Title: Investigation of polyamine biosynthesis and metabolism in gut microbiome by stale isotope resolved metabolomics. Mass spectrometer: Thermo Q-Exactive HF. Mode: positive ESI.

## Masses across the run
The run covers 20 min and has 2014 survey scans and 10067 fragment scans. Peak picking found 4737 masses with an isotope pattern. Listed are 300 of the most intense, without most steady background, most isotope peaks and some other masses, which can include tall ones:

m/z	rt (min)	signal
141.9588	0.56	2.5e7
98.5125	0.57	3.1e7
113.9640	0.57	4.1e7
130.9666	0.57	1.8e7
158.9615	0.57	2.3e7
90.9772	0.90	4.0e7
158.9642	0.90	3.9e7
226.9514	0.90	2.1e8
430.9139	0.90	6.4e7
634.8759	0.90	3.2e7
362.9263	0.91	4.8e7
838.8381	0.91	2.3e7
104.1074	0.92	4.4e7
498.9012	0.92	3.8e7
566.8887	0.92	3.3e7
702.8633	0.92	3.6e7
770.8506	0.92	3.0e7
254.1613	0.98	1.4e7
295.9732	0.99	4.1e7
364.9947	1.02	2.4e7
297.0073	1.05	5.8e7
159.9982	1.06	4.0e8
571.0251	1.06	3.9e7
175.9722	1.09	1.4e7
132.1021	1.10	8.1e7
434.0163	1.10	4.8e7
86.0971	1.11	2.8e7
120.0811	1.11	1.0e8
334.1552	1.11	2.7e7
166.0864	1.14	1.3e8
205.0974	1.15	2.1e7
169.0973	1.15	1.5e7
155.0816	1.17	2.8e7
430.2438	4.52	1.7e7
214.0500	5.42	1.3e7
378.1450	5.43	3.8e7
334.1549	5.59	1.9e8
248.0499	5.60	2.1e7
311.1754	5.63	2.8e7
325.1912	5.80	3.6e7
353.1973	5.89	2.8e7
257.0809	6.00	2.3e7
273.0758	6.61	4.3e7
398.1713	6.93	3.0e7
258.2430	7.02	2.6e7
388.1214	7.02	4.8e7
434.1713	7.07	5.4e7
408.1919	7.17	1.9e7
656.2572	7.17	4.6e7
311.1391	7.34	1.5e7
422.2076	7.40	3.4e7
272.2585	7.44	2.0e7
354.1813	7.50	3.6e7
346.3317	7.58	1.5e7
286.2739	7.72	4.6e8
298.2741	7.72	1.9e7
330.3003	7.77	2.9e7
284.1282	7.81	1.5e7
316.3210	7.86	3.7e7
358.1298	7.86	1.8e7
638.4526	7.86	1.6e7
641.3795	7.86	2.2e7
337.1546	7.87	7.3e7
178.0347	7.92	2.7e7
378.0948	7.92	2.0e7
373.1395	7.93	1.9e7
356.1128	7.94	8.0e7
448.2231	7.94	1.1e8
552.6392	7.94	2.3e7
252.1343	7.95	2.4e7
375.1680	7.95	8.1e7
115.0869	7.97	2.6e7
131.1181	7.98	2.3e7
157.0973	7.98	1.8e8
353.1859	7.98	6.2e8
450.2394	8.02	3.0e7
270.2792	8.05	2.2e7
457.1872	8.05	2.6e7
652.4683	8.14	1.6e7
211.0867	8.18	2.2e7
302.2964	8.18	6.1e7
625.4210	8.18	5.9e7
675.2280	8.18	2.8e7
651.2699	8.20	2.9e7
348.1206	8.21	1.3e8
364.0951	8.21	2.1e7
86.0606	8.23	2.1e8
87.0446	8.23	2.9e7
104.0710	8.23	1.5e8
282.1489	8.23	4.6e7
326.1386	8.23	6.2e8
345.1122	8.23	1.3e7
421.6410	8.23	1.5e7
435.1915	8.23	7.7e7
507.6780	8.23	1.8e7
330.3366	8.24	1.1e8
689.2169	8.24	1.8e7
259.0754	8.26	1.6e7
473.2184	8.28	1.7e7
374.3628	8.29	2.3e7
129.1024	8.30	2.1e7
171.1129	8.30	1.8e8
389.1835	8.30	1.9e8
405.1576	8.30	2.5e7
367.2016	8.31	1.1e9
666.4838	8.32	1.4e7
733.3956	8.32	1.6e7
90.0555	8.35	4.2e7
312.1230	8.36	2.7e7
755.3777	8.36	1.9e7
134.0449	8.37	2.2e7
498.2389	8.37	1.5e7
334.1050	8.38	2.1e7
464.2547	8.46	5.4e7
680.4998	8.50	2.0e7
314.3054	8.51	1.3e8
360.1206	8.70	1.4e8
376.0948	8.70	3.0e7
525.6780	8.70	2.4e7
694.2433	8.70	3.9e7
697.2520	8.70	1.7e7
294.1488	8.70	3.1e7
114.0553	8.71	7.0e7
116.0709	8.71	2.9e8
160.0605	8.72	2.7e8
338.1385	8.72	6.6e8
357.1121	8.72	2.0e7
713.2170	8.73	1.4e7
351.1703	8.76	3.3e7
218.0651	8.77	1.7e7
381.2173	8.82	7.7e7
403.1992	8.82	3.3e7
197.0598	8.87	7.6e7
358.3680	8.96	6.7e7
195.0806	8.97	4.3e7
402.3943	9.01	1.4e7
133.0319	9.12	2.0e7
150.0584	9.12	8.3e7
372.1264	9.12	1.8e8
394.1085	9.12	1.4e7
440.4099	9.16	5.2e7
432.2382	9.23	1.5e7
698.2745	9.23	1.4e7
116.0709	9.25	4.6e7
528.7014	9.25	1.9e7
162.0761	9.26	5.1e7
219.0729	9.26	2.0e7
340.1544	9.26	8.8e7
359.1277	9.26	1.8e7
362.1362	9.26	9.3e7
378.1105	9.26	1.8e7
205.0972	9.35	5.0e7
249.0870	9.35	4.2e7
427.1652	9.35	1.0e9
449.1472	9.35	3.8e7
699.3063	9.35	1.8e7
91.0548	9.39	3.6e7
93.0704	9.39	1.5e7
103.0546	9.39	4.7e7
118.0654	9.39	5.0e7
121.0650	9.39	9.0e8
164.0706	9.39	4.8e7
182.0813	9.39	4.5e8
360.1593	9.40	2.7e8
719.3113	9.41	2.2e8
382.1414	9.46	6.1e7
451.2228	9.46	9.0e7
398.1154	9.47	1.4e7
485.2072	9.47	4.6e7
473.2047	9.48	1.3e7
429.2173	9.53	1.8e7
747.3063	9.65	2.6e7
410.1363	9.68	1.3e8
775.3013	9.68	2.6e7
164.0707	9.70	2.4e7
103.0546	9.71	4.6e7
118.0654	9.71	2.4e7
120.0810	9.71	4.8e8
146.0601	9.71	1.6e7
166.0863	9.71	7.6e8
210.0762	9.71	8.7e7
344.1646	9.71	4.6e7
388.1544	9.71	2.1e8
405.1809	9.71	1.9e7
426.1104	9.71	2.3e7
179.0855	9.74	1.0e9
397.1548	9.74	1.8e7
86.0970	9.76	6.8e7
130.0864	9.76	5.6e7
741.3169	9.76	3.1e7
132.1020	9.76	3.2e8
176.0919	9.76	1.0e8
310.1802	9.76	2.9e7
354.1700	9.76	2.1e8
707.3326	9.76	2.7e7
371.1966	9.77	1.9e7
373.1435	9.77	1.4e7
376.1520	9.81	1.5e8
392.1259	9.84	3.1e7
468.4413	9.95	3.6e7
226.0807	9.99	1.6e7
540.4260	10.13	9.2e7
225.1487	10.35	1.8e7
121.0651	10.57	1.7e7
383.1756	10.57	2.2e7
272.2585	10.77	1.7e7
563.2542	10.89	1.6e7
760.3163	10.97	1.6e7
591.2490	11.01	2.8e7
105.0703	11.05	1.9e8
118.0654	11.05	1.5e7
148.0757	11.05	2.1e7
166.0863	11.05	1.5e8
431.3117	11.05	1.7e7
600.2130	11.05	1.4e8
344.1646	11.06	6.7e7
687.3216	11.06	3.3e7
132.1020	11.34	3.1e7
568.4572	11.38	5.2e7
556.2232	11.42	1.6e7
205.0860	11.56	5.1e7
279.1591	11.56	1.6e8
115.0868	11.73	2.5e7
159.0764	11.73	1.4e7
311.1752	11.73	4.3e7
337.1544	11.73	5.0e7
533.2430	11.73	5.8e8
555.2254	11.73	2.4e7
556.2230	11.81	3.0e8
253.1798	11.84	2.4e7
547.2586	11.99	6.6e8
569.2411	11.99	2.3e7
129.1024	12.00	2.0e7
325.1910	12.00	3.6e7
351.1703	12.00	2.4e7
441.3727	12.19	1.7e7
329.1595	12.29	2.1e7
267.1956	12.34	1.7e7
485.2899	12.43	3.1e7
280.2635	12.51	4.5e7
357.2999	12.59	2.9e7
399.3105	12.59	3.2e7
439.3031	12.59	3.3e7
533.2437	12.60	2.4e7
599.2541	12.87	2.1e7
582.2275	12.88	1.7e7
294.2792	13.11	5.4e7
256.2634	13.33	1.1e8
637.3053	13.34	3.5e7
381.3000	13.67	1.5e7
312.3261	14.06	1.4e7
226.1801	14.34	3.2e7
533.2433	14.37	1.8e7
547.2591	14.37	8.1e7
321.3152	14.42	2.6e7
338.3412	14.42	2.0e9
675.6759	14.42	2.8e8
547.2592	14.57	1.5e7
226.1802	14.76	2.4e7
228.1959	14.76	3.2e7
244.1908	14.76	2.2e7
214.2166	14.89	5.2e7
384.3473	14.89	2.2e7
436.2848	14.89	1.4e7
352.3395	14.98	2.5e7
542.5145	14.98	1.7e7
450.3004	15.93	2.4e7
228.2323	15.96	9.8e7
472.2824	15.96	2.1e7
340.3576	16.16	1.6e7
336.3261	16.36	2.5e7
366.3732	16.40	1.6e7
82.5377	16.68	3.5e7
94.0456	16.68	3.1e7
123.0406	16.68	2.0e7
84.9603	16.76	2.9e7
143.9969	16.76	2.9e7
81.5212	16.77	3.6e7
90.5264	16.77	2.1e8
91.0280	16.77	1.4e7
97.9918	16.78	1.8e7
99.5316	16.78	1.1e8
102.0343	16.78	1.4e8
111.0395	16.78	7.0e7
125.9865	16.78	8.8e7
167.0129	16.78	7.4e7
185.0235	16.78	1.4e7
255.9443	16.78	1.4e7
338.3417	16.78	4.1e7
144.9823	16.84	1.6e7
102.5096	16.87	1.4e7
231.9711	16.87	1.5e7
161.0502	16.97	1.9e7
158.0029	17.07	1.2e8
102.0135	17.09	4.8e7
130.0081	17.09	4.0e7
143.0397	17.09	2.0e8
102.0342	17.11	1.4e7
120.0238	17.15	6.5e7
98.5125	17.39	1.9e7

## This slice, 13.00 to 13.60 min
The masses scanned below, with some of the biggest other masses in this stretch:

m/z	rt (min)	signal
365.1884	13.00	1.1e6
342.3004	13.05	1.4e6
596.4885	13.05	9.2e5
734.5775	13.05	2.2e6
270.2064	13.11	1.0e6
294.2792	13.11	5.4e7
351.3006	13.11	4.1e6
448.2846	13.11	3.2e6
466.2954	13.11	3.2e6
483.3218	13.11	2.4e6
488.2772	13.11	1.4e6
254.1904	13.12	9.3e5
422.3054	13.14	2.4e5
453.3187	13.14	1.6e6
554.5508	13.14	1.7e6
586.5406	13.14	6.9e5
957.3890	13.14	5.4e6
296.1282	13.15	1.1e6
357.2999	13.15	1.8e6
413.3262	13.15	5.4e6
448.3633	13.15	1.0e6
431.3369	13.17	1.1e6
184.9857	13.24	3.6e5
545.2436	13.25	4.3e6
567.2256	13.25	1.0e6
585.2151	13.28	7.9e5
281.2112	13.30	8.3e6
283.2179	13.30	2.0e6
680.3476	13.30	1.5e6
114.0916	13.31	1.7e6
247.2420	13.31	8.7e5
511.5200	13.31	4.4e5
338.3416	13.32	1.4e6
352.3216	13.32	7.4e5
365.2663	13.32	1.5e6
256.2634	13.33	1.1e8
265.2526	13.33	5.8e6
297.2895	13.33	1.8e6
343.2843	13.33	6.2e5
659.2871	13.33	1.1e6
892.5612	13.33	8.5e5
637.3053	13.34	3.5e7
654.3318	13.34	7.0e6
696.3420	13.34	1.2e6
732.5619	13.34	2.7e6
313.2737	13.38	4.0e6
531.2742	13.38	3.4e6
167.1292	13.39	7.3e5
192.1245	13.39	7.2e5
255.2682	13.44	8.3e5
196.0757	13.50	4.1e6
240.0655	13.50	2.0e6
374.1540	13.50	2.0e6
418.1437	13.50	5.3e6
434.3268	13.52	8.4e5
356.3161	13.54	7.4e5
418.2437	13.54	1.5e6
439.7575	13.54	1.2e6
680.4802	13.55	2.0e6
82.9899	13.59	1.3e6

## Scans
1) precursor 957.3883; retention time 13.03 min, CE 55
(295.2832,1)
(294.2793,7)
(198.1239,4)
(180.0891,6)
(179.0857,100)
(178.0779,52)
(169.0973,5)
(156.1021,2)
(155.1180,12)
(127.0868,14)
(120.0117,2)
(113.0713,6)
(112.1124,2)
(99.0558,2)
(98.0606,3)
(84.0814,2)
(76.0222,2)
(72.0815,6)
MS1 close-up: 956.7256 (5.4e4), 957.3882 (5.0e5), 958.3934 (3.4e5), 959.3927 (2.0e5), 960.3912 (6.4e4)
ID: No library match. Formula: undetermined. Small ions: 127.0868 C6H11N2O+, 113.0713 C5H9N2O+, 72.0815 C4H10N+.

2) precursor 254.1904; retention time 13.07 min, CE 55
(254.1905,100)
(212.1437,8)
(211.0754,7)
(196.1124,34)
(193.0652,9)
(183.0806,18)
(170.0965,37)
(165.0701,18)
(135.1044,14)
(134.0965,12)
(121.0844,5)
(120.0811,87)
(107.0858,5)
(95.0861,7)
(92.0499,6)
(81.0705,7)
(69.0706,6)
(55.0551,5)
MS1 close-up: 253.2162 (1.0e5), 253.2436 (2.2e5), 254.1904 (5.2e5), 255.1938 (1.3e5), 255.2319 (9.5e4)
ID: Composition C18H24N+; not identified further.
Fragment ions: 254.1905: C18H24N+ precursor; 212.1437: C15H18N+ (loss of C3H6); 196.1124: C14H14N+ (loss of C4H10); 170.0965: C12H12N+ (loss of C6H12); 135.1044: C9H13N+•; 134.0965: C9H12N+; 120.0811: C8H10N+; 107.0858: C8H11+; 95.0861: C7H11+; 92.0499: C6H6N+; 81.0705: C6H9+; 69.0706: C5H9+; 55.0551: C4H7+

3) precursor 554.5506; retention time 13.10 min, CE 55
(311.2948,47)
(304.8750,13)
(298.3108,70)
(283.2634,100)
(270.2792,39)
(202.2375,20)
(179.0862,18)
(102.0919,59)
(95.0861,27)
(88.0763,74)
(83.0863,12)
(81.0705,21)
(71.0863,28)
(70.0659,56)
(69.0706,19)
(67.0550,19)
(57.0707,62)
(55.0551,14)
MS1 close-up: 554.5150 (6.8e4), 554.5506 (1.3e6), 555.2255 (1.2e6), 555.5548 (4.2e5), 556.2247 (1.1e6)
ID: Composition C35H72NO3+; not identified further.
Fragment ions: 95.0861: C7H11+; 83.0863: C6H11+; 81.0705: C6H9+; 71.0863: C5H11+; 69.0706: C5H9+; 67.0550: C5H7+; 57.0707: C4H9+; 55.0551: C4H7+

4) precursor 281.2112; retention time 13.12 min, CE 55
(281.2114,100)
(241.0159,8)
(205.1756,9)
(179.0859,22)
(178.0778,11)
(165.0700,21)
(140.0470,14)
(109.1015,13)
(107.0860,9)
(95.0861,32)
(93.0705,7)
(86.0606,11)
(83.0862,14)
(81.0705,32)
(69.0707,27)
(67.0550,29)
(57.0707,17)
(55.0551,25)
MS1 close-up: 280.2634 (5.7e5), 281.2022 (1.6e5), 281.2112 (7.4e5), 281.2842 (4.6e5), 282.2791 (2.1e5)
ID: C17H29O3+; most likely C17H28O3 as [M+H]+. No structure assigned.
Possible structures for C17H28O3 [M+H]+ (probability): 4-hydroxy-3-methyl-6-undecylpyran-2-one, CCCCCCCCCCCc1cc(O)c(C)c(=O)o1, p=0.24; CCCCCCCCCCCc1oc(=O)cc(O)c1C (in silico), p=0.09; other, p=0.67
Fragment ions: 281.2114: C17H29O3+ precursor; 140.0470: C7H8O3+•; 109.1015: C8H13+; 107.0860: C8H11+; 95.0861: C7H11+; 93.0705: C7H9+; 83.0862: C6H11+; 81.0705: C6H9+; 69.0707: C5H9+; 67.0550: C5H7+; 57.0707: C4H9+; 55.0551: C4H7+

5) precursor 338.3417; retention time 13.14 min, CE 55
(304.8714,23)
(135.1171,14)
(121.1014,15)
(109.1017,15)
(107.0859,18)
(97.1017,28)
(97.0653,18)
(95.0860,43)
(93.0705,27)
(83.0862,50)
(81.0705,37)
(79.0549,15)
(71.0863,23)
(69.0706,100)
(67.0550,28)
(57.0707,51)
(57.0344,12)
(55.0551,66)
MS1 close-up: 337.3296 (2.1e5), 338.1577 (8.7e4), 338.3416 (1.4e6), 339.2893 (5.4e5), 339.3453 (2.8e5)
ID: Composition C22H44NO+; not identified further.
Fragment ions: 135.1171: C10H15+; 121.1014: C9H13+; 109.1017: C8H13+; 107.0859: C8H11+; 97.1017: C7H13+; 97.0653: C6H9O+; 95.0860: C7H11+; 93.0705: C7H9+; 83.0862: C6H11+; 81.0705: C6H9+; 79.0549: C6H7+; 71.0863: C5H11+; 69.0706: C5H9+; 67.0550: C5H7+; 57.0707: C4H9+; 57.0344: C3H5O+; 55.0551: C4H7+

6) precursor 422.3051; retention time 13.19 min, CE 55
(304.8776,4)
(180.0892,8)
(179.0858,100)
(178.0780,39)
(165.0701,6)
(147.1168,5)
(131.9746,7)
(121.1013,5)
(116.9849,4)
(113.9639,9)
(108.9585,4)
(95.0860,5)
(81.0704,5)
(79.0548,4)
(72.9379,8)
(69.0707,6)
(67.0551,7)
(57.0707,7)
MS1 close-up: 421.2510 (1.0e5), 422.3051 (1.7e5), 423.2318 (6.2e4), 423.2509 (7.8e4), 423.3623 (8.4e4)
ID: Tentative composition C28H40NO2+.
Fragment ions: 179.0858: C14H11+; 178.0780: C14H10+•; 165.0701: C13H9+; 147.1168: C11H15+; 121.1013: C9H13+; 95.0860: C7H11+; 81.0704: C6H9+; 79.0548: C6H7+; 69.0707: C5H9+; 67.0551: C5H7+; 57.0707: C4H9+

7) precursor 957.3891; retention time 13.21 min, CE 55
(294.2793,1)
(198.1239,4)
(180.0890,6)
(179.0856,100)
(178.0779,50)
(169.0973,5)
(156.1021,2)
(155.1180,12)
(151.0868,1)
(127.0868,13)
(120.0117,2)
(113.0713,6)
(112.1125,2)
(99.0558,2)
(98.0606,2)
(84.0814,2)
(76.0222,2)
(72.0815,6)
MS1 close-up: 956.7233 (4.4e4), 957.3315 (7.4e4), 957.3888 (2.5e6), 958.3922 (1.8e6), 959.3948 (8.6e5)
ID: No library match. Formula: undetermined. Small ions: 127.0868 C6H11N2O+, 113.0713 C5H9N2O+, 72.0815 C4H10N+.

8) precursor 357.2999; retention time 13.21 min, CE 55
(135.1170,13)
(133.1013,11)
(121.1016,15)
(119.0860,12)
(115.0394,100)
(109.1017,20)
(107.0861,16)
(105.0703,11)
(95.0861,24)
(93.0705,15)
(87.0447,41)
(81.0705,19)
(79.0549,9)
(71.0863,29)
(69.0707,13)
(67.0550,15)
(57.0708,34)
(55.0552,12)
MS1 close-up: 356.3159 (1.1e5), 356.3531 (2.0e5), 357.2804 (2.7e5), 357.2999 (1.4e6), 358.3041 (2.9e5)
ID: C21H41O4+; most likely C21H40O4 as [M+H]+. No structure assigned. Class: Fatty Acyls.
Fragment ions: 135.1170: C10H15+; 133.1013: C10H13+; 121.1016: C9H13+; 119.0860: C9H11+; 115.0394: C5H7O3+; 109.1017: C8H13+; 107.0861: C8H11+; 105.0703: C8H9+; 95.0861: C7H11+; 93.0705: C7H9+; 87.0447: C4H7O2+; 81.0705: C6H9+; 79.0549: C6H7+; 71.0863: C5H11+; 69.0707: C5H9+; 67.0550: C5H7+; 57.0708: C4H9+; 55.0552: C4H7+

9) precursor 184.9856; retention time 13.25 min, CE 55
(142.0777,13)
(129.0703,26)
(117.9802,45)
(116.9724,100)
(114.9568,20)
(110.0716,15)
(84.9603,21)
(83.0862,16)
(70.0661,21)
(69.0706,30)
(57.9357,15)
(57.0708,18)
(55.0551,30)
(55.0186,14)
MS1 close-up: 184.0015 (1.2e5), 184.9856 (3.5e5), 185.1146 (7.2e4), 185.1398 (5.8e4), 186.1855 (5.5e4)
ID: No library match. Formula: undetermined.

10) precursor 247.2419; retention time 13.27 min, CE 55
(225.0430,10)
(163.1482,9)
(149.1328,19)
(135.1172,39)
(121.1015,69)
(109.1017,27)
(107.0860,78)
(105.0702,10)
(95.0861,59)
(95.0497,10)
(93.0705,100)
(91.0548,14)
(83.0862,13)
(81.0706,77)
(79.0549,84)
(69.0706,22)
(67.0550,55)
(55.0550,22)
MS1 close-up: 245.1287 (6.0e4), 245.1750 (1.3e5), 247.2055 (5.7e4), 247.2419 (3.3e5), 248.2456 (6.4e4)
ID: Composition C18H31+; not identified further.
Fragment ions: 163.1482: C12H19+ (loss of C6H12); 149.1328: C11H17+ (loss of C7H14); 135.1172: C10H15+; 121.1015: C9H13+; 109.1017: C8H13+; 107.0860: C8H11+; 105.0702: C8H9+; 95.0861: C7H11+; 93.0705: C7H9+; 91.0548: C7H7+; 83.0862: C6H11+; 81.0706: C6H9+; 79.0549: C6H7+; 69.0706: C5H9+; 67.0550: C5H7+; 55.0550: C4H7+

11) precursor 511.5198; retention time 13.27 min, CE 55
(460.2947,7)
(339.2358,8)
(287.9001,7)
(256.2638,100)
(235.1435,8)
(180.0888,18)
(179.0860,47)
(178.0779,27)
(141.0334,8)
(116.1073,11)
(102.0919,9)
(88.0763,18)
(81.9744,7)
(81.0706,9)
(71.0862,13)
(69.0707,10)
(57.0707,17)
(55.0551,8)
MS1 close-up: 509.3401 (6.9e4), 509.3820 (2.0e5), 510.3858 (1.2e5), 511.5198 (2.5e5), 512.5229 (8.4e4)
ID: Tentative composition C32H67N2O2+.
Fragment ions: 256.2638: C16H34NO+; 116.1073: C6H14NO+; 102.0919: C5H12NO+; 88.0763: C4H10NO+; 81.0706: C6H9+; 71.0862: C5H11+; 69.0707: C5H9+; 57.0707: C4H9+; 55.0551: C4H7+

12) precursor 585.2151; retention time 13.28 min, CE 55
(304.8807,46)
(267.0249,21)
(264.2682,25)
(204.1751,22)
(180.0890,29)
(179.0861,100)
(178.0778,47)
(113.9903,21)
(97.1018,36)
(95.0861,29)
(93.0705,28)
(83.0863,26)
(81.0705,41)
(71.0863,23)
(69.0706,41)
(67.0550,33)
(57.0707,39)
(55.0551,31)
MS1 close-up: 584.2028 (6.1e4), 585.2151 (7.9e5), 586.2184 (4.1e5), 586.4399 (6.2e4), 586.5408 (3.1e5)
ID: C35H34KN2O4+; most likely C35H34N2O4 as [M+K]+. No structure assigned. Another ion of the same compound would help confirm this.
Fragment ions: 204.1751: C14H22N+; 179.0861: C14H11+; 178.0778: C14H10+•; 97.1018: C7H13+; 95.0861: C7H11+; 93.0705: C7H9+; 83.0863: C6H11+; 81.0705: C6H9+; 71.0863: C5H11+; 69.0706: C5H9+; 67.0550: C5H7+; 57.0707: C4H9+; 55.0551: C4H7+

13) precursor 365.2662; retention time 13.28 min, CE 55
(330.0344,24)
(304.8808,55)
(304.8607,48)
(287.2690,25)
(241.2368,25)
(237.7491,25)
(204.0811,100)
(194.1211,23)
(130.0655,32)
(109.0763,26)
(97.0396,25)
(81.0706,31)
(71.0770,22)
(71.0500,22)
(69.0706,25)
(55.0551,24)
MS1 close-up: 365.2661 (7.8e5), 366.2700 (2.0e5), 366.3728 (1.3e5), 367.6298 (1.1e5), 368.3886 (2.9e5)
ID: Tentative composition C20H38NaO4+. Another ion of the same compound would help confirm this. Much of the strong signal is not assigned to this ion.

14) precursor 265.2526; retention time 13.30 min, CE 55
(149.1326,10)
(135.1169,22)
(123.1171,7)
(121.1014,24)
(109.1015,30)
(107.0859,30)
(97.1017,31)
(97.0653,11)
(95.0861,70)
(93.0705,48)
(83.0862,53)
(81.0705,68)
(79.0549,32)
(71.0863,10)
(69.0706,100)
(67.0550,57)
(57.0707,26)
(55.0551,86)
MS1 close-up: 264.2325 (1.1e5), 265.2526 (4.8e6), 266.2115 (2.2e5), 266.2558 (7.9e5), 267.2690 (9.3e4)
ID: Lipid FA 18:1 (C18H34O2, [M+H-H2O]+), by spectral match. (fatty acid).
Fragment ions: 149.1326: C11H17+; 135.1169: C10H15+; 123.1171: C9H15+; 121.1014: C9H13+; 109.1015: C8H13+; 107.0859: C8H11+; 97.1017: C7H13+; 97.0653: C6H9O+; 95.0861: C7H11+; 93.0705: C7H9+; 83.0862: C6H11+; 81.0705: C6H9+; 79.0549: C6H7+; 71.0863: C5H11+; 69.0706: C5H9+; 67.0550: C5H7+; 57.0707: C4H9+; 55.0551: C4H7+

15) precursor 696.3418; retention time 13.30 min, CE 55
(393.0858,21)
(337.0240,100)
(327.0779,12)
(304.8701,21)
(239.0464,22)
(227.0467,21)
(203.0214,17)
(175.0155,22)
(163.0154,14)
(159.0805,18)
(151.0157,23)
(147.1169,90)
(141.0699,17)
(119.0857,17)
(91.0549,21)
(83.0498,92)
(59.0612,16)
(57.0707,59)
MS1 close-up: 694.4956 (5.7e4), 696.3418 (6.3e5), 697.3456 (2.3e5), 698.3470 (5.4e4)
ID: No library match. Formula: undetermined. Small ions: 119.0857 C9H11+, 91.0549 C7H7+, 83.0498 C5H7O+, 59.0612 C2H7N2+, 57.0707 C4H9+.

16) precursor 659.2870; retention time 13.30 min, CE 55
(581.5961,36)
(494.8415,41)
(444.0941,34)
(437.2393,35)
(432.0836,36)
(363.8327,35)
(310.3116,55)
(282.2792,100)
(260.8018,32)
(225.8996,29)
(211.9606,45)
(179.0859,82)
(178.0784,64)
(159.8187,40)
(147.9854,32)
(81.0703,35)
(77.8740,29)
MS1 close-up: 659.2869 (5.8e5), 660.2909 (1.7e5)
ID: Tentative composition C33H50NaO8P2+. Another ion of the same compound would help confirm this. Much of the strong signal is not assigned to this ion.

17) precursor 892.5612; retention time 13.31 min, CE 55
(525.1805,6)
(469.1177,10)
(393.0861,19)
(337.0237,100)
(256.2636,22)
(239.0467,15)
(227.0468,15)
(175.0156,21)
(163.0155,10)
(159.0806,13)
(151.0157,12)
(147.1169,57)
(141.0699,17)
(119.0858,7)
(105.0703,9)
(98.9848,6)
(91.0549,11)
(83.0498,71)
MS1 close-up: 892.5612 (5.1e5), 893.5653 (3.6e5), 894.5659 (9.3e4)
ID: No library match. Formula: undetermined. Small ions: 119.0858 C9H11+, 105.0703 C8H9+, 91.0549 C7H7+, 83.0498 C5H7O+.

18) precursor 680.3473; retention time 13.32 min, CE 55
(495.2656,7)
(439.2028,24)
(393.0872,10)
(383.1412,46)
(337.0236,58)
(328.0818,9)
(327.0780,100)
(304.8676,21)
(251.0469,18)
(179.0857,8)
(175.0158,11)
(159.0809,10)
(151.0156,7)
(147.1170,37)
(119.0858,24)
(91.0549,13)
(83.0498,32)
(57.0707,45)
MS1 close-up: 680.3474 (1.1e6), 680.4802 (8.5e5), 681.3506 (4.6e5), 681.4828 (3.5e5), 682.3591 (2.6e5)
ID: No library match. Formula: undetermined. Small ions: 159.0809 C11H11O+, 147.1170 C11H15+, 119.0858 C9H11+, 91.0549 C7H7+, 83.0498 C5H7O+, 57.0707 C4H9+.

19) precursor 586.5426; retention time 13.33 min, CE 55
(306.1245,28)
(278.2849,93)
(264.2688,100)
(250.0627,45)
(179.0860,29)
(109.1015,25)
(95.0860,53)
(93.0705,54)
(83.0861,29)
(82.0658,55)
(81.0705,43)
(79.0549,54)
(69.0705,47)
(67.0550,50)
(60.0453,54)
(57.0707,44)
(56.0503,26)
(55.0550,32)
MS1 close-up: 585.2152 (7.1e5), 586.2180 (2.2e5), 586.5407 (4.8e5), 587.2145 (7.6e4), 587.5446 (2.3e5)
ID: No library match. Formula: undetermined. Small ions: 109.1015 C8H13+, 95.0860 C7H11+, 93.0705 C7H9+, 83.0861 C6H11+, 82.0658 C5H8N+, 81.0705 C6H9+, 79.0549 C6H7+, 69.0705 C5H9+, 67.0550 C5H7+, 57.0707 C4H9+, 56.0503 C3H6N+, 55.0550 C4H7+.

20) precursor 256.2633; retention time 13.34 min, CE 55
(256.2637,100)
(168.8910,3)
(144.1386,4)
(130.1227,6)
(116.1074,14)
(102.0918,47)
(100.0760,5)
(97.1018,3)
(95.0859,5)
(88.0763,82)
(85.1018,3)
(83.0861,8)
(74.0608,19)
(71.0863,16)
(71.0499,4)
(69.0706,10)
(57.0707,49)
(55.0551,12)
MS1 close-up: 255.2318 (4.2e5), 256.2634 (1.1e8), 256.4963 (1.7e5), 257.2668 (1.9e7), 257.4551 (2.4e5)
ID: [M+H]+ of C16H33NO; probably Palmitamide, CCCCCCCCCCCCCCCC(N)=O or a near isomer.
Possible structures for C16H33NO [M+H]+ (probability): Palmitamide, CCCCCCCCCCCCCCCC(N)=O, p=0.44; other, p=0.56
Fragment ions: 256.2637: C16H34NO+ precursor; 144.1386: C8H18NO+; 130.1227: C7H16NO+; 116.1074: C6H14NO+; 102.0918: C5H12NO+; 100.0760: C5H10NO+; 97.1018: C7H13+; 95.0859: C7H11+; 88.0763: C4H10NO+; 83.0861: C6H11+; 74.0608: C3H8NO+; 71.0863: C5H11+; 71.0499: C4H7O+; 69.0706: C5H9+; 57.0707: C4H9+; 55.0551: C4H7+

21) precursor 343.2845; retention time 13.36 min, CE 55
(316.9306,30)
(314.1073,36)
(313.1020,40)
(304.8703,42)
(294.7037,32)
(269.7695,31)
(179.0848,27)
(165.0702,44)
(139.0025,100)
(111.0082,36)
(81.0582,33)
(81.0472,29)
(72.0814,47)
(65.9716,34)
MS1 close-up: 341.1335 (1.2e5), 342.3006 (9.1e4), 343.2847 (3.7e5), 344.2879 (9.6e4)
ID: Tentative composition C20H39O4+. A better scan would help confirm this. Much of the strong signal is not assigned to this ion.

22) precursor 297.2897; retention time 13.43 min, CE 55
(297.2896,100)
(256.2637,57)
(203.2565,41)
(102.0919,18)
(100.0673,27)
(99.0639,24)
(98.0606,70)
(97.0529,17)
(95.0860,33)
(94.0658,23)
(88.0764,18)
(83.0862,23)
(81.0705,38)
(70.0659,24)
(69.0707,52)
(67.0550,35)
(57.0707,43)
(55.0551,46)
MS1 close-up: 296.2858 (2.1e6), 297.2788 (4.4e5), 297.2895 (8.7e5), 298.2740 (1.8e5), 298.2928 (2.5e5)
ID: Tentative composition C18H37N2O+. Another ion of the same compound would help confirm this.
Fragment ions: 297.2896: C18H37N2O+ precursor; 102.0919: C5H12NO+; 98.0606: C5H8NO+; 95.0860: C7H11+; 94.0658: C6H8N+; 88.0764: C4H10NO+; 83.0862: C6H11+; 81.0705: C6H9+; 70.0659: C4H8N+; 69.0707: C5H9+; 67.0550: C5H7+; 57.0707: C4H9+; 55.0551: C4H7+

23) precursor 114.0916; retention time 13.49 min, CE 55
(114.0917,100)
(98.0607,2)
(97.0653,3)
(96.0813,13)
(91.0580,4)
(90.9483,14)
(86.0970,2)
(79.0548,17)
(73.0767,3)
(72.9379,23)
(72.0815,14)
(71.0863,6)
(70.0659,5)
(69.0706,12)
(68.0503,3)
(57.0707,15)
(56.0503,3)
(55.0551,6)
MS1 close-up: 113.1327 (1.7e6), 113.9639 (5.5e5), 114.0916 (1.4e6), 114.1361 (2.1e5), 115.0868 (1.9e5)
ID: Composition C6H12NO+; not identified further.
Fragment ions: 114.0917: C6H12NO+ precursor; 98.0607: C5H8NO+ (loss of CH4); 97.0653: C6H9O+ (loss of NH3); 96.0813: C6H10N+ (loss of H2O); 86.0970: C5H12N+ (loss of CO); 79.0548: C6H7+ (loss of H2O + NH3); 72.0815: C4H10N+ (loss of C2H2O); 71.0863: C5H11+ (loss of HNCO); 70.0659: C4H8N+ (loss of C2H4O); 69.0706: C5H9+ (loss of CH3NO); 68.0503: C4H6N+ (loss of C2H6O); 57.0707: C4H9+ (loss of C2H3NO); 56.0503: C3H6N+ (loss of C3H6O); 55.0551: C4H7+ (loss of C2H5NO)

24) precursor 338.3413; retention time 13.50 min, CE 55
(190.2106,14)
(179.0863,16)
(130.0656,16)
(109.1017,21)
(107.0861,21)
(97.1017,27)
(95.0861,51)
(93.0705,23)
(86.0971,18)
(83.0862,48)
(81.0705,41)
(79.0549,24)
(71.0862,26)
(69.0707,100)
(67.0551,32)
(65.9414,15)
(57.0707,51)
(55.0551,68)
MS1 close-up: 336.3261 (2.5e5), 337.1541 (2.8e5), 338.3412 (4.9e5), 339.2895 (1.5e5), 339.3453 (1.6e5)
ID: C22H44NO+; most likely C22H43NO as [M+H]+. No structure assigned.
Fragment ions: 109.1017: C8H13+; 107.0861: C8H11+; 97.1017: C7H13+; 95.0861: C7H11+; 93.0705: C7H9+; 86.0971: C5H12N+; 83.0862: C6H11+; 81.0705: C6H9+; 79.0549: C6H7+; 71.0862: C5H11+; 69.0707: C5H9+; 67.0551: C5H7+; 57.0707: C4H9+; 55.0551: C4H7+

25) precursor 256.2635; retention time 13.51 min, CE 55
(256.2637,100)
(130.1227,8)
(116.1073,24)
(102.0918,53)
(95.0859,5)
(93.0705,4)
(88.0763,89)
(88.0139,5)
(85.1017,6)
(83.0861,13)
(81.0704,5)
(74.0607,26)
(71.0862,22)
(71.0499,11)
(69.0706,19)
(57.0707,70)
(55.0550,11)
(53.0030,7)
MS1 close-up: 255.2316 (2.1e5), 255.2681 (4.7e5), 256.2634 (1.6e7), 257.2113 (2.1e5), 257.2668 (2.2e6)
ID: [M+H]+ of C16H33NO; probably Palmitamide, CCCCCCCCCCCCCCCC(N)=O or a near isomer. Class: Fatty Acyls.
Fragment ions: 256.2637: C16H34NO+ precursor; 130.1227: C7H16NO+; 116.1073: C6H14NO+; 102.0918: C5H12NO+; 95.0859: C7H11+; 93.0705: C7H9+; 88.0763: C4H10NO+; 85.1017: C6H13+; 83.0861: C6H11+; 81.0704: C6H9+; 74.0607: C3H8NO+; 71.0862: C5H11+; 71.0499: C4H7O+; 69.0706: C5H9+; 57.0707: C4H9+; 55.0550: C4H7+

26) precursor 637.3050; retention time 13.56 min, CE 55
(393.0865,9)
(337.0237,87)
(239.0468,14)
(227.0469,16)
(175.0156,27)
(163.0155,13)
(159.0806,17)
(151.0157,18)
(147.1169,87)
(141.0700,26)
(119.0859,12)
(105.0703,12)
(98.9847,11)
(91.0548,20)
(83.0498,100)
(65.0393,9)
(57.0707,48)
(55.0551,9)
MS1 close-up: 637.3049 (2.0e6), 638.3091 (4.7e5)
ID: This mass peaks at the same time as that of scan 16, and the two masses fit one molecule, C33H50O8P2, as [M+Na]+ there and [M+H]+ here. That would make the ion C33H51O8P2+.
Possible structures for C33H50O8P2 [M+H]+ (probability): CC(C)(C)c1ccc(OP2(=O)OCC3(CO2)COP(=O)(Oc2ccc(C(C)(C)C)cc2C(C)(C)C)OC3)c(C(C)(C)C)c1, p=0.49; other, p=0.51
Fragment ions: 227.0469: C10H12O4P+; 175.0156: C6H8O4P+; 163.0155: C5H8O4P+; 159.0806: C11H11O+; 151.0157: C4H8O4P+; 147.1169: C11H15+; 141.0700: C11H9+; 119.0859: C9H11+; 105.0703: C8H9+; 98.9847: H4O4P+; 91.0548: C7H7+; 83.0498: C5H7O+; 65.0393: C5H5+; 57.0707: C4H9+; 55.0551: C4H7+

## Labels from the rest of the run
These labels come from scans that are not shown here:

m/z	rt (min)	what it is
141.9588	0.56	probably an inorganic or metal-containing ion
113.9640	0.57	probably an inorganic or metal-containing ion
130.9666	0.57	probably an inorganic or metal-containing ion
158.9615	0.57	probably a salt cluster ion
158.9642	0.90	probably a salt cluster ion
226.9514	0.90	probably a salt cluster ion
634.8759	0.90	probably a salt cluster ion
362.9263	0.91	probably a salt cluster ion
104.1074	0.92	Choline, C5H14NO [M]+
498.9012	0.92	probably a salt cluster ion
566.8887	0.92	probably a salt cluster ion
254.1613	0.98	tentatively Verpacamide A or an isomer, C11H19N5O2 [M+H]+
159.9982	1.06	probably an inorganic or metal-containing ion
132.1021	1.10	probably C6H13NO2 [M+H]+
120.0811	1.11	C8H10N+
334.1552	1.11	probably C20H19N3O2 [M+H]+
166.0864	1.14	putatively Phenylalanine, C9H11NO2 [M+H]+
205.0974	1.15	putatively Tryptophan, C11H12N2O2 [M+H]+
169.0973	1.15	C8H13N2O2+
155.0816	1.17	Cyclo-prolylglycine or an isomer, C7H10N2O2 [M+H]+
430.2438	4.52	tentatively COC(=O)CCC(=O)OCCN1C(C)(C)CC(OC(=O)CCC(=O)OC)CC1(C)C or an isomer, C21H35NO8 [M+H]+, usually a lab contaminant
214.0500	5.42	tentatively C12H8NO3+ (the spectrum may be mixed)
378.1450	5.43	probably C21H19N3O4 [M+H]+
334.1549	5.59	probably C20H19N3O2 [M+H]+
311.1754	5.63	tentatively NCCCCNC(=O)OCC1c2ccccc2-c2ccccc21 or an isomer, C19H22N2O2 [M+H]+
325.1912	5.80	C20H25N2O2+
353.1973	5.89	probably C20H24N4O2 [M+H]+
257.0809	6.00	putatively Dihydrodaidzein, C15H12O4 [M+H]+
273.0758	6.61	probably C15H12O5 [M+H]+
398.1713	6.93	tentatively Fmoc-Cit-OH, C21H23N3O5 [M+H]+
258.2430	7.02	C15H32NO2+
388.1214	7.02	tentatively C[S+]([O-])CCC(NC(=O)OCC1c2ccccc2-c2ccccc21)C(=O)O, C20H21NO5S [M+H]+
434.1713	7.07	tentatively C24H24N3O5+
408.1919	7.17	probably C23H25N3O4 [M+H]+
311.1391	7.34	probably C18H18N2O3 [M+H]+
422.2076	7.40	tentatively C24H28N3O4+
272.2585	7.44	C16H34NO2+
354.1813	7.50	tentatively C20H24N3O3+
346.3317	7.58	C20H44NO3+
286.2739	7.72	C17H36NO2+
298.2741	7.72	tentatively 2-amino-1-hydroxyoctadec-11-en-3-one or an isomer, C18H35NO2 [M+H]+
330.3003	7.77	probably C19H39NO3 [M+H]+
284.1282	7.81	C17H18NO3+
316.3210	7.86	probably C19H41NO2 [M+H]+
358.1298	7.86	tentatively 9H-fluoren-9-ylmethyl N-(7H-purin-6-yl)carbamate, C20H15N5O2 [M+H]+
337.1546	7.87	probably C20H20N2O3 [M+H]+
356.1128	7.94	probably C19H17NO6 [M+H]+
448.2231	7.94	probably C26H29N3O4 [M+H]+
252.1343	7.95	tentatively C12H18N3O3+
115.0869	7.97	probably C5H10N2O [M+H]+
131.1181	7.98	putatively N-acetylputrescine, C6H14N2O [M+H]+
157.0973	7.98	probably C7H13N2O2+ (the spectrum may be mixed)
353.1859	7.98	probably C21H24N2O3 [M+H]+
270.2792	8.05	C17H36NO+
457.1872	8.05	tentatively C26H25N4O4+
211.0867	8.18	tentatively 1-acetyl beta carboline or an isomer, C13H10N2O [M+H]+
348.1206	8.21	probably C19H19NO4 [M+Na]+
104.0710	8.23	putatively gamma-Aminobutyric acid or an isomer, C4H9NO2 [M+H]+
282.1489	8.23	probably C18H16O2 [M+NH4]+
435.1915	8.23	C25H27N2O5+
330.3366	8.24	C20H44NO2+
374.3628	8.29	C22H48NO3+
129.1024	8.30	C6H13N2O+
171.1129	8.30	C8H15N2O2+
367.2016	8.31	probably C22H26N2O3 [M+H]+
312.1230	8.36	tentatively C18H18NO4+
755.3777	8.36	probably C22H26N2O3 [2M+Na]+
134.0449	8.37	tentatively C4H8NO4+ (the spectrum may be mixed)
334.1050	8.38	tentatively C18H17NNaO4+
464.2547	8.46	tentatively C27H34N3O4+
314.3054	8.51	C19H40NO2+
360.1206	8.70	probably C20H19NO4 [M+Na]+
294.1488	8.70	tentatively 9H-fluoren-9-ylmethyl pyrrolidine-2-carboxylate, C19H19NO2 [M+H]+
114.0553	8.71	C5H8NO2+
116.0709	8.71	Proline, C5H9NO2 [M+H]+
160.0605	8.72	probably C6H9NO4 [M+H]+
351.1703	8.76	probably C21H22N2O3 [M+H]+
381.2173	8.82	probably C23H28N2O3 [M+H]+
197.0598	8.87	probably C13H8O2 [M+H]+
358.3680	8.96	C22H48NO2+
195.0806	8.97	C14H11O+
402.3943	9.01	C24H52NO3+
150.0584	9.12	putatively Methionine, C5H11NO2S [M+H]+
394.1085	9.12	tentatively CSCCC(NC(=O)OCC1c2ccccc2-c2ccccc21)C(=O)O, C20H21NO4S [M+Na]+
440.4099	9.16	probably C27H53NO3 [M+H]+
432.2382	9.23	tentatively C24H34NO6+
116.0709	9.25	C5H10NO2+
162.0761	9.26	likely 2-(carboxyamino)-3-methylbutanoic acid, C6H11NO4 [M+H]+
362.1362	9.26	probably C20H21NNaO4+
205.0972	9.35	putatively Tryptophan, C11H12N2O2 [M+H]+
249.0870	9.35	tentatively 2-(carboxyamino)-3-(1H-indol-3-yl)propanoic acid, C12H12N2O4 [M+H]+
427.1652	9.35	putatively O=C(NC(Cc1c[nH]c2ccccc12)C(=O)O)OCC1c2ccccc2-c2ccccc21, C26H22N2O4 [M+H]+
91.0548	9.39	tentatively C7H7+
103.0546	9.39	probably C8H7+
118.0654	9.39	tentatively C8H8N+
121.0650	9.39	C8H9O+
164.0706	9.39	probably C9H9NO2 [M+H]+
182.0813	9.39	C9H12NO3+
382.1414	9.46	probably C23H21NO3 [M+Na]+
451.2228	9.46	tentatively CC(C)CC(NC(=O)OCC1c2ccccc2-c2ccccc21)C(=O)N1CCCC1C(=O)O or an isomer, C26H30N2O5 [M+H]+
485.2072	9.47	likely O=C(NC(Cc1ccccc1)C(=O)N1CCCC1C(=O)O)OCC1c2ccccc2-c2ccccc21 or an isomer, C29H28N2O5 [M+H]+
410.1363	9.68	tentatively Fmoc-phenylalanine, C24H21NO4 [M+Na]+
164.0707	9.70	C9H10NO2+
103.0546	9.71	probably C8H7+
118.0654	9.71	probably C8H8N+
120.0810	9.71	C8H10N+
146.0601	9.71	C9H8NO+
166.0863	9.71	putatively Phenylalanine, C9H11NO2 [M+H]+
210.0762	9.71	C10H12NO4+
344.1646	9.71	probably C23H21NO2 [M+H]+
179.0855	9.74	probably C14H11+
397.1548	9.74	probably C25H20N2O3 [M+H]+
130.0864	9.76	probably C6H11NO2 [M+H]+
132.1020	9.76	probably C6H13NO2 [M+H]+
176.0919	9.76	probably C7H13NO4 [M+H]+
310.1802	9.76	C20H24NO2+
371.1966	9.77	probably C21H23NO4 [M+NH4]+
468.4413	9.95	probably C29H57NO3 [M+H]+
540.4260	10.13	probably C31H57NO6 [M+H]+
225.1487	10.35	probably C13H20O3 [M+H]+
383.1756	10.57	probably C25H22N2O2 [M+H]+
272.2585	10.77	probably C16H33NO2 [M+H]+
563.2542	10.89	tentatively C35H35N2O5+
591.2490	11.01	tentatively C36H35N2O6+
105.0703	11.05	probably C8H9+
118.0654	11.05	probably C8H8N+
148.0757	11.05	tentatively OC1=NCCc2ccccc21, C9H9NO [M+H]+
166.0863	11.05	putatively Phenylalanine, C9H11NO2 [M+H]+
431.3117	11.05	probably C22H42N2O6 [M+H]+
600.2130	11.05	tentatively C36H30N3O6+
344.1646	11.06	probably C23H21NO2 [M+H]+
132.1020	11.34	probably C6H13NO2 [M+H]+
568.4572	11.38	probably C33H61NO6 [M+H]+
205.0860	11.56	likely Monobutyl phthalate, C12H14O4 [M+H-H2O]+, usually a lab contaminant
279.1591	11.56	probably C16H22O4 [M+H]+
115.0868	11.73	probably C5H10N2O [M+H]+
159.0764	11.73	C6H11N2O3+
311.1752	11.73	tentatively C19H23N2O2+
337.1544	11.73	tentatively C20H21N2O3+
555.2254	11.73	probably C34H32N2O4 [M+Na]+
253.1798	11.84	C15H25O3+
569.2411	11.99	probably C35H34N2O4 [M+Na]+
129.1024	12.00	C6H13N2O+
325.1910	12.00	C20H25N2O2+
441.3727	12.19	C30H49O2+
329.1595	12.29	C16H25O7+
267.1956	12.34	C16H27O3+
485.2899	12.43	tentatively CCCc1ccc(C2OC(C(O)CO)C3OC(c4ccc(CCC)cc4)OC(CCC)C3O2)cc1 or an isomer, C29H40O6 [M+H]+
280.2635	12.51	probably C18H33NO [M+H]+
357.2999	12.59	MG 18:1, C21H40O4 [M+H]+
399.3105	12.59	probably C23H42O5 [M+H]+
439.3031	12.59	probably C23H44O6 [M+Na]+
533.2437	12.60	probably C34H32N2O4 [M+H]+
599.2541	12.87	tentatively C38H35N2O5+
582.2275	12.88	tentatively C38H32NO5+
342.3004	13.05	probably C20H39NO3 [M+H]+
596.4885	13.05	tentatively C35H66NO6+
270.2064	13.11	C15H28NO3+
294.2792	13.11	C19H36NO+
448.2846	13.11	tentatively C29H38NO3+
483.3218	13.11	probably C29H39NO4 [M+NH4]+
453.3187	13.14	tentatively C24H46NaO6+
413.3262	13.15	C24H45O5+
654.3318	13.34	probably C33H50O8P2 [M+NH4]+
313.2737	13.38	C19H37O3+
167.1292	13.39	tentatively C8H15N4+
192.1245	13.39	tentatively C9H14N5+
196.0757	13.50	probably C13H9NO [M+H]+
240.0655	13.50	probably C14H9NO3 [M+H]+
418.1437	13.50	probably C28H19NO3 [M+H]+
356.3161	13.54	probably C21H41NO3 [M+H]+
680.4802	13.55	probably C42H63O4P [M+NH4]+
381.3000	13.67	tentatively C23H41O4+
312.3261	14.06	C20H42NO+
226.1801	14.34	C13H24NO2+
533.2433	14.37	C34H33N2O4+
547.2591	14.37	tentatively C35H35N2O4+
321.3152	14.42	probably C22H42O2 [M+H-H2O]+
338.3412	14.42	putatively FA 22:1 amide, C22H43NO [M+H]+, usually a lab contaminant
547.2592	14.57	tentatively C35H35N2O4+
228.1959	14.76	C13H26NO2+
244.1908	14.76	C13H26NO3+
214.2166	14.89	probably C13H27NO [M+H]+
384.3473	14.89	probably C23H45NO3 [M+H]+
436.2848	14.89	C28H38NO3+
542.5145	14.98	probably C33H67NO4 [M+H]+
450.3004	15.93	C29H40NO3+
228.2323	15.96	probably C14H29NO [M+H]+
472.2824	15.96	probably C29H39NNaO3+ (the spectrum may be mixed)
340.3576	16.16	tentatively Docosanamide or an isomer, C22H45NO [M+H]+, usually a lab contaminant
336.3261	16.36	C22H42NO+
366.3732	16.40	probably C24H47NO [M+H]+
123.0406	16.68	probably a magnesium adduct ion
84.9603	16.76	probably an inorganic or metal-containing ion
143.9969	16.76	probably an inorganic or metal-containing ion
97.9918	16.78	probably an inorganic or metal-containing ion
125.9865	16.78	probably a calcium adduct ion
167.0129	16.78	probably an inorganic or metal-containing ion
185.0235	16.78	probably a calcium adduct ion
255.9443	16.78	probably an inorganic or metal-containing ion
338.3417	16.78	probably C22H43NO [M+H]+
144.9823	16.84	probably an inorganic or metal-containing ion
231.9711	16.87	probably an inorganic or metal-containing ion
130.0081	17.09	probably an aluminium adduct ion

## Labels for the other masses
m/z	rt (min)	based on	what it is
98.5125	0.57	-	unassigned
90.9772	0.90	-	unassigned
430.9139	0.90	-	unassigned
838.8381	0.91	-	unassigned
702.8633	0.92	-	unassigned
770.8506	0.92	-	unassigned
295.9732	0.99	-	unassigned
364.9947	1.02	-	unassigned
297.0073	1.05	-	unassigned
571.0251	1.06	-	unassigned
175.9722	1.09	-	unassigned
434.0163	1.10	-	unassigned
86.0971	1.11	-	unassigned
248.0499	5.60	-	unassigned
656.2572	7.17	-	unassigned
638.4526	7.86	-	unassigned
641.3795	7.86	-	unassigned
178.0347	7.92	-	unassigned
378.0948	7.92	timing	probably [M+Na]+ of the molecule that gives 356.1128 (C19H17NO6)
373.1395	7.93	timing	probably [M+NH4]+ of the molecule that gives 356.1128 (C19H17NO6)
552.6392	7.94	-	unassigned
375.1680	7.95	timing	probably [M+Na]+ of the molecule that gives 353.1859 (C21H24N2O3)
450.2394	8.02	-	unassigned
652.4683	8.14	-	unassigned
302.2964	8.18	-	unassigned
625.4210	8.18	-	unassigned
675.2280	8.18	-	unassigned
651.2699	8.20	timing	probably [2M+H]+ of the molecule that gives 348.1206 (C19H19NO4)
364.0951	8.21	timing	probably [M+K]+ of the molecule that gives 348.1206 (C19H19NO4)
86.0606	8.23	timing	probably [M+H-H2O]+ of the molecule that gives 104.0710 (putatively gamma-Aminobutyric acid or an isomer)
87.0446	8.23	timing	probably [M+H-NH3]+ of the molecule that gives 104.0710 (putatively gamma-Aminobutyric acid or an isomer)
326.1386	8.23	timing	probably [M+H]+ of the molecule that gives 348.1206 (C19H19NO4)
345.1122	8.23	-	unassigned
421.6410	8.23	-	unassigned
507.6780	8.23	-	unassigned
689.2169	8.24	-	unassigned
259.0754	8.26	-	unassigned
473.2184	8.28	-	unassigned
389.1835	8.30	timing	probably [M+Na]+ of the molecule that gives 367.2016 (C22H26N2O3)
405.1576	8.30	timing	probably [M+K]+ of the molecule that gives 367.2016 (C22H26N2O3)
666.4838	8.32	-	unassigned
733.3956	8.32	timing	probably [2M+H]+ of the molecule that gives 367.2016 (C22H26N2O3)
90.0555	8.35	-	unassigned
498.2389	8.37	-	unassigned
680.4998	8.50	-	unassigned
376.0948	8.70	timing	probably [M+K]+ of the molecule that gives 360.1206 (C20H19NO4)
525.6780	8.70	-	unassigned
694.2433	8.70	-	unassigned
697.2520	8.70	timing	probably [2M+Na]+ of the molecule that gives 360.1206 (C20H19NO4)
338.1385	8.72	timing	probably [M+H]+ of the molecule that gives 360.1206 (C20H19NO4)
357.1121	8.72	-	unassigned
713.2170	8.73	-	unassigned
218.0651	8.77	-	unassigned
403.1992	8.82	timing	probably [M+Na]+ of the molecule that gives 381.2173 (C23H28N2O3)
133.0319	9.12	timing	probably [M+H-NH3]+ of the molecule that gives 150.0584 (putatively Methionine)
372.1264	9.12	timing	probably [M+H]+ of the molecule that gives 394.1085 (tentatively CSCCC(NC(=O)OCC1c2ccccc2-c2ccccc21)C(=O)O)
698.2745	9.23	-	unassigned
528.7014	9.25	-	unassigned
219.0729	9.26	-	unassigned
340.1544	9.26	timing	probably [M+H]+ of the molecule that gives 362.1362 (C20H21NO4)
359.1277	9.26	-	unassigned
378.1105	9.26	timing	probably [M+K]+ of the molecule that gives 362.1362 (C20H21NO4)
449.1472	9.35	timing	probably [M+Na]+ of the molecule that gives 427.1652 (C26H22N2O4)
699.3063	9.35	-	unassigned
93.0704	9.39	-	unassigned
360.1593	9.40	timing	probably [M+H]+ of the molecule that gives 382.1414 (C23H21NO3)
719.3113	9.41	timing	probably [2M+H]+ of the molecule that gives 382.1414 (C23H21NO3)
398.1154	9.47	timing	probably [M+K]+ of the molecule that gives 382.1414 (C23H21NO3)
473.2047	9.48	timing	probably [M+Na]+ of the molecule that gives 451.2228 (C26H30N2O5)
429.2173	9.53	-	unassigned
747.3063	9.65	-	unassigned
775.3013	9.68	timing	probably [2M+H]+ of the molecule that gives 410.1363 (tentatively Fmoc-phenylalanine)
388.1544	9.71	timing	probably [M+H]+ of the molecule that gives 410.1363 (tentatively Fmoc-phenylalanine)
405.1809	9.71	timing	probably [M+NH4]+ of the molecule that gives 410.1363 (tentatively Fmoc-phenylalanine)
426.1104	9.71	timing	probably [M+K]+ of the molecule that gives 410.1363 (tentatively Fmoc-phenylalanine)
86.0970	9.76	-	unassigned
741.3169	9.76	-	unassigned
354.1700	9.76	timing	probably [M+H]+ of the molecule that gives 371.1966 (C21H23NO4)
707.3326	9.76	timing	probably [2M+H]+ of the molecule that gives 371.1966 (C21H23NO4)
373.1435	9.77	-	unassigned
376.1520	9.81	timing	probably [M+Na]+ of the molecule that gives 371.1966 (C21H23NO4)
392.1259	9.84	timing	probably [M+K]+ of the molecule that gives 371.1966 (C21H23NO4)
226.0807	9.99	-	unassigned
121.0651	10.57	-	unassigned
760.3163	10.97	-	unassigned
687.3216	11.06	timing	probably [2M+H]+ of the molecule that gives 344.1646 (C23H21NO2)
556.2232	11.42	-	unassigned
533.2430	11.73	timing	probably [M+H]+ of the molecule that gives 555.2254 (C34H32N2O4)
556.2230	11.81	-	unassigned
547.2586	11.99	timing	probably [M+H]+ of the molecule that gives 569.2411 (C35H34N2O4)
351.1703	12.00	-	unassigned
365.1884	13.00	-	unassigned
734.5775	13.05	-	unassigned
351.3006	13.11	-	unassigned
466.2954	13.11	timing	probably [M+H]+ of the molecule that gives 483.3218 (C29H39NO4)
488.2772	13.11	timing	probably [M+Na]+ of the molecule that gives 483.3218 (C29H39NO4)
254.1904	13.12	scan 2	C18H24N+
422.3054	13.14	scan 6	tentatively C28H40NO2+
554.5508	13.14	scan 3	C35H72NO3+
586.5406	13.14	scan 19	unassigned
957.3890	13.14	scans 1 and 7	unassigned
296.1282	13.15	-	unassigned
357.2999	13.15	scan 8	probably C21H40O4 [M+H]+
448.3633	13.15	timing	probably [M+NH4]+ of the molecule that gives 453.3187 (tentatively C24H46O6)
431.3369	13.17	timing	probably [M+H]+ of the molecule that gives 453.3187 (tentatively C24H46O6)
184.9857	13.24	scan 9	unassigned
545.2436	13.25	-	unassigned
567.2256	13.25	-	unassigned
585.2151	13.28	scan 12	probably C35H34N2O4 [M+K]+
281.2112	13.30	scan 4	probably C17H28O3 [M+H]+
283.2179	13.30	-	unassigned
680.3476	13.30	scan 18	unassigned
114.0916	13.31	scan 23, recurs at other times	C6H12NO+ (perhaps background, or a peak's tail)
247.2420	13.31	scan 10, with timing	probably [M+H-2H2O]+ of the molecule that gives 265.2526 (putatively FA 18:1)
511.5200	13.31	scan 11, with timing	probably [2M+H]+ of the molecule that gives 256.2634 (likely Palmitamide or an isomer), usually a lab contaminant
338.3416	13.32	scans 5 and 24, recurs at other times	probably C22H43NO [M+H]+ (perhaps background, or a peak's tail)
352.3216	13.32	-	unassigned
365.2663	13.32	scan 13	tentatively C20H38NaO4+ (the spectrum may be mixed)
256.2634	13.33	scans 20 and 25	likely Palmitamide or an isomer, C16H33NO [M+H]+, usually a lab contaminant
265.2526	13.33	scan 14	putatively FA 18:1, C18H34O2 [M+H-H2O]+
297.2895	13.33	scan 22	tentatively C18H37N2O+
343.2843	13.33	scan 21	tentatively C20H39O4+ (the spectrum may be mixed)
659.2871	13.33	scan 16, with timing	probably [M+Na]+ of the molecule that gives 654.3318 (C33H50O8P2)
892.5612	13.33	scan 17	unassigned
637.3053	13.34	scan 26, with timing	probably [M+H]+ of the molecule that gives 654.3318 (C33H50O8P2)
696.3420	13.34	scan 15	unassigned
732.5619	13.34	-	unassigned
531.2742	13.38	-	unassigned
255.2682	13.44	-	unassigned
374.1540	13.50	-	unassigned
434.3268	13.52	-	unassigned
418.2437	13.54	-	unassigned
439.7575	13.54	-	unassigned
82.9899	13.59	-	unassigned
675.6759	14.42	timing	probably [2M+H]+ of the molecule that gives 338.3412 (putatively FA 22:1 amide), usually a lab contaminant
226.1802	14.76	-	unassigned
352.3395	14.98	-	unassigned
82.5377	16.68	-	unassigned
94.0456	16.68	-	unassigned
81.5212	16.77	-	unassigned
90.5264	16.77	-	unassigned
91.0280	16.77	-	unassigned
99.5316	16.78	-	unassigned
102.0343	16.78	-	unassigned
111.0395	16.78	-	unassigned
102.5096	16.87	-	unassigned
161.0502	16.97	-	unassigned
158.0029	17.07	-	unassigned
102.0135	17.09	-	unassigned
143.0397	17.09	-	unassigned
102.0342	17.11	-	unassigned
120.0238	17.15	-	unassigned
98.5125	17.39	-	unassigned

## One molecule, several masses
- At 7.94 min, 3 masses probably come from one molecule, C19H17NO6: 356.1128 [M+H]+, 378.0948 [M+Na]+ and 373.1395 [M+NH4]+.
- At 7.98 min, 2 masses probably come from one molecule, C21H24N2O3: 353.1859 [M+H]+ and 375.1680 [M+Na]+.
- At 8.21 min, 4 masses probably come from one molecule, C19H19NO4: 348.1206 [M+Na]+, 326.1386 [M+H]+, 364.0951 [M+K]+ and 651.2699 [2M+H]+.
- At 8.23 min, 3 masses probably come from one molecule, putatively gamma-Aminobutyric acid or an isomer (C4H9NO2): 104.0710 [M+H]+, 86.0606 [M+H-H2O]+ and 87.0446 [M+H-NH3]+.
- At 8.31 min, 4 masses probably come from one molecule, C22H26N2O3: 367.2016 [M+H]+, 389.1835 [M+Na]+, 405.1576 [M+K]+ and 733.3956 [2M+H]+.
- At 8.70 min, 4 masses probably come from one molecule, C20H19NO4: 360.1206 [M+Na]+, 338.1385 [M+H]+, 376.0948 [M+K]+ and 697.2520 [2M+Na]+.
- At 8.82 min, 2 masses probably come from one molecule, C23H28N2O3: 381.2173 [M+H]+ and 403.1992 [M+Na]+.
- At 9.12 min, 2 masses probably come from one molecule, putatively Methionine (C5H11NO2S): 150.0584 [M+H]+ and 133.0319 [M+H-NH3]+.
- At 9.12 min, 2 masses probably come from one molecule, tentatively CSCCC(NC(=O)OCC1c2ccccc2-c2ccccc21)C(=O)O (C20H21NO4S): 394.1085 [M+Na]+ and 372.1264 [M+H]+.
- At 9.26 min, 3 masses probably come from one molecule, C20H21NO4: 362.1362 [M+Na]+, 340.1544 [M+H]+ and 378.1105 [M+K]+.
- At 9.35 min, 2 masses probably come from one molecule, putatively O=C(NC(Cc1c[nH]c2ccccc12)C(=O)O)OCC1c2ccccc2-c2ccccc21 (C26H22N2O4): 427.1652 [M+H]+ and 449.1472 [M+Na]+.
- At 9.46 min, 2 masses probably come from one molecule, tentatively CC(C)CC(NC(=O)OCC1c2ccccc2-c2ccccc21)C(=O)N1CCCC1C(=O)O or an isomer (C26H30N2O5): 451.2228 [M+H]+ and 473.2047 [M+Na]+.
- At 9.46 min, 4 masses probably come from one molecule, C23H21NO3: 382.1414 [M+Na]+, 360.1593 [M+H]+, 398.1154 [M+K]+ and 719.3113 [2M+H]+.
- At 9.68 min, 5 masses probably come from one molecule, tentatively Fmoc-phenylalanine (C24H21NO4): 410.1363 [M+Na]+, 388.1544 [M+H]+, 405.1809 [M+NH4]+, 426.1104 [M+K]+ and 775.3013 [2M+H]+.
- At 9.77 min, 5 masses probably come from one molecule, C21H23NO4: 371.1966 [M+NH4]+, 354.1700 [M+H]+, 376.1520 [M+Na]+, 392.1259 [M+K]+ and 707.3326 [2M+H]+.
- At 11.06 min, 2 masses probably come from one molecule, C23H21NO2: 344.1646 [M+H]+ and 687.3216 [2M+H]+.
- At 11.73 min, 2 masses probably come from one molecule, C34H32N2O4: 555.2254 [M+Na]+ and 533.2430 [M+H]+.
- At 11.99 min, 2 masses probably come from one molecule, C35H34N2O4: 569.2411 [M+Na]+ and 547.2586 [M+H]+.
- At 13.11 min, 3 masses probably come from one molecule, C29H39NO4: 483.3218 [M+NH4]+, 466.2954 [M+H]+ and 488.2772 [M+Na]+.
- At 13.14 min, 3 masses probably come from one molecule, C24H46O6: 453.3187 [M+Na]+, 431.3369 [M+H]+ and 448.3633 [M+NH4]+.
- At 13.33 min, 2 masses probably come from one molecule, likely Palmitamide or an isomer (C16H33NO), usually a lab contaminant: 256.2634 [M+H]+ and 511.5200 [2M+H]+.
- At 13.33 min, 2 masses probably come from one molecule, putatively FA 18:1 (C18H34O2): 265.2526 [M+H-H2O]+ and 247.2420 [M+H-2H2O]+.
- At 13.34 min, 3 masses probably come from one molecule, C33H50O8P2: 654.3318 [M+NH4]+, 637.3053 [M+H]+ and 659.2871 [M+Na]+.
- At 14.42 min, 2 masses probably come from one molecule, putatively FA 22:1 amide (C22H43NO), usually a lab contaminant: 338.3412 [M+H]+ and 675.6759 [2M+H]+.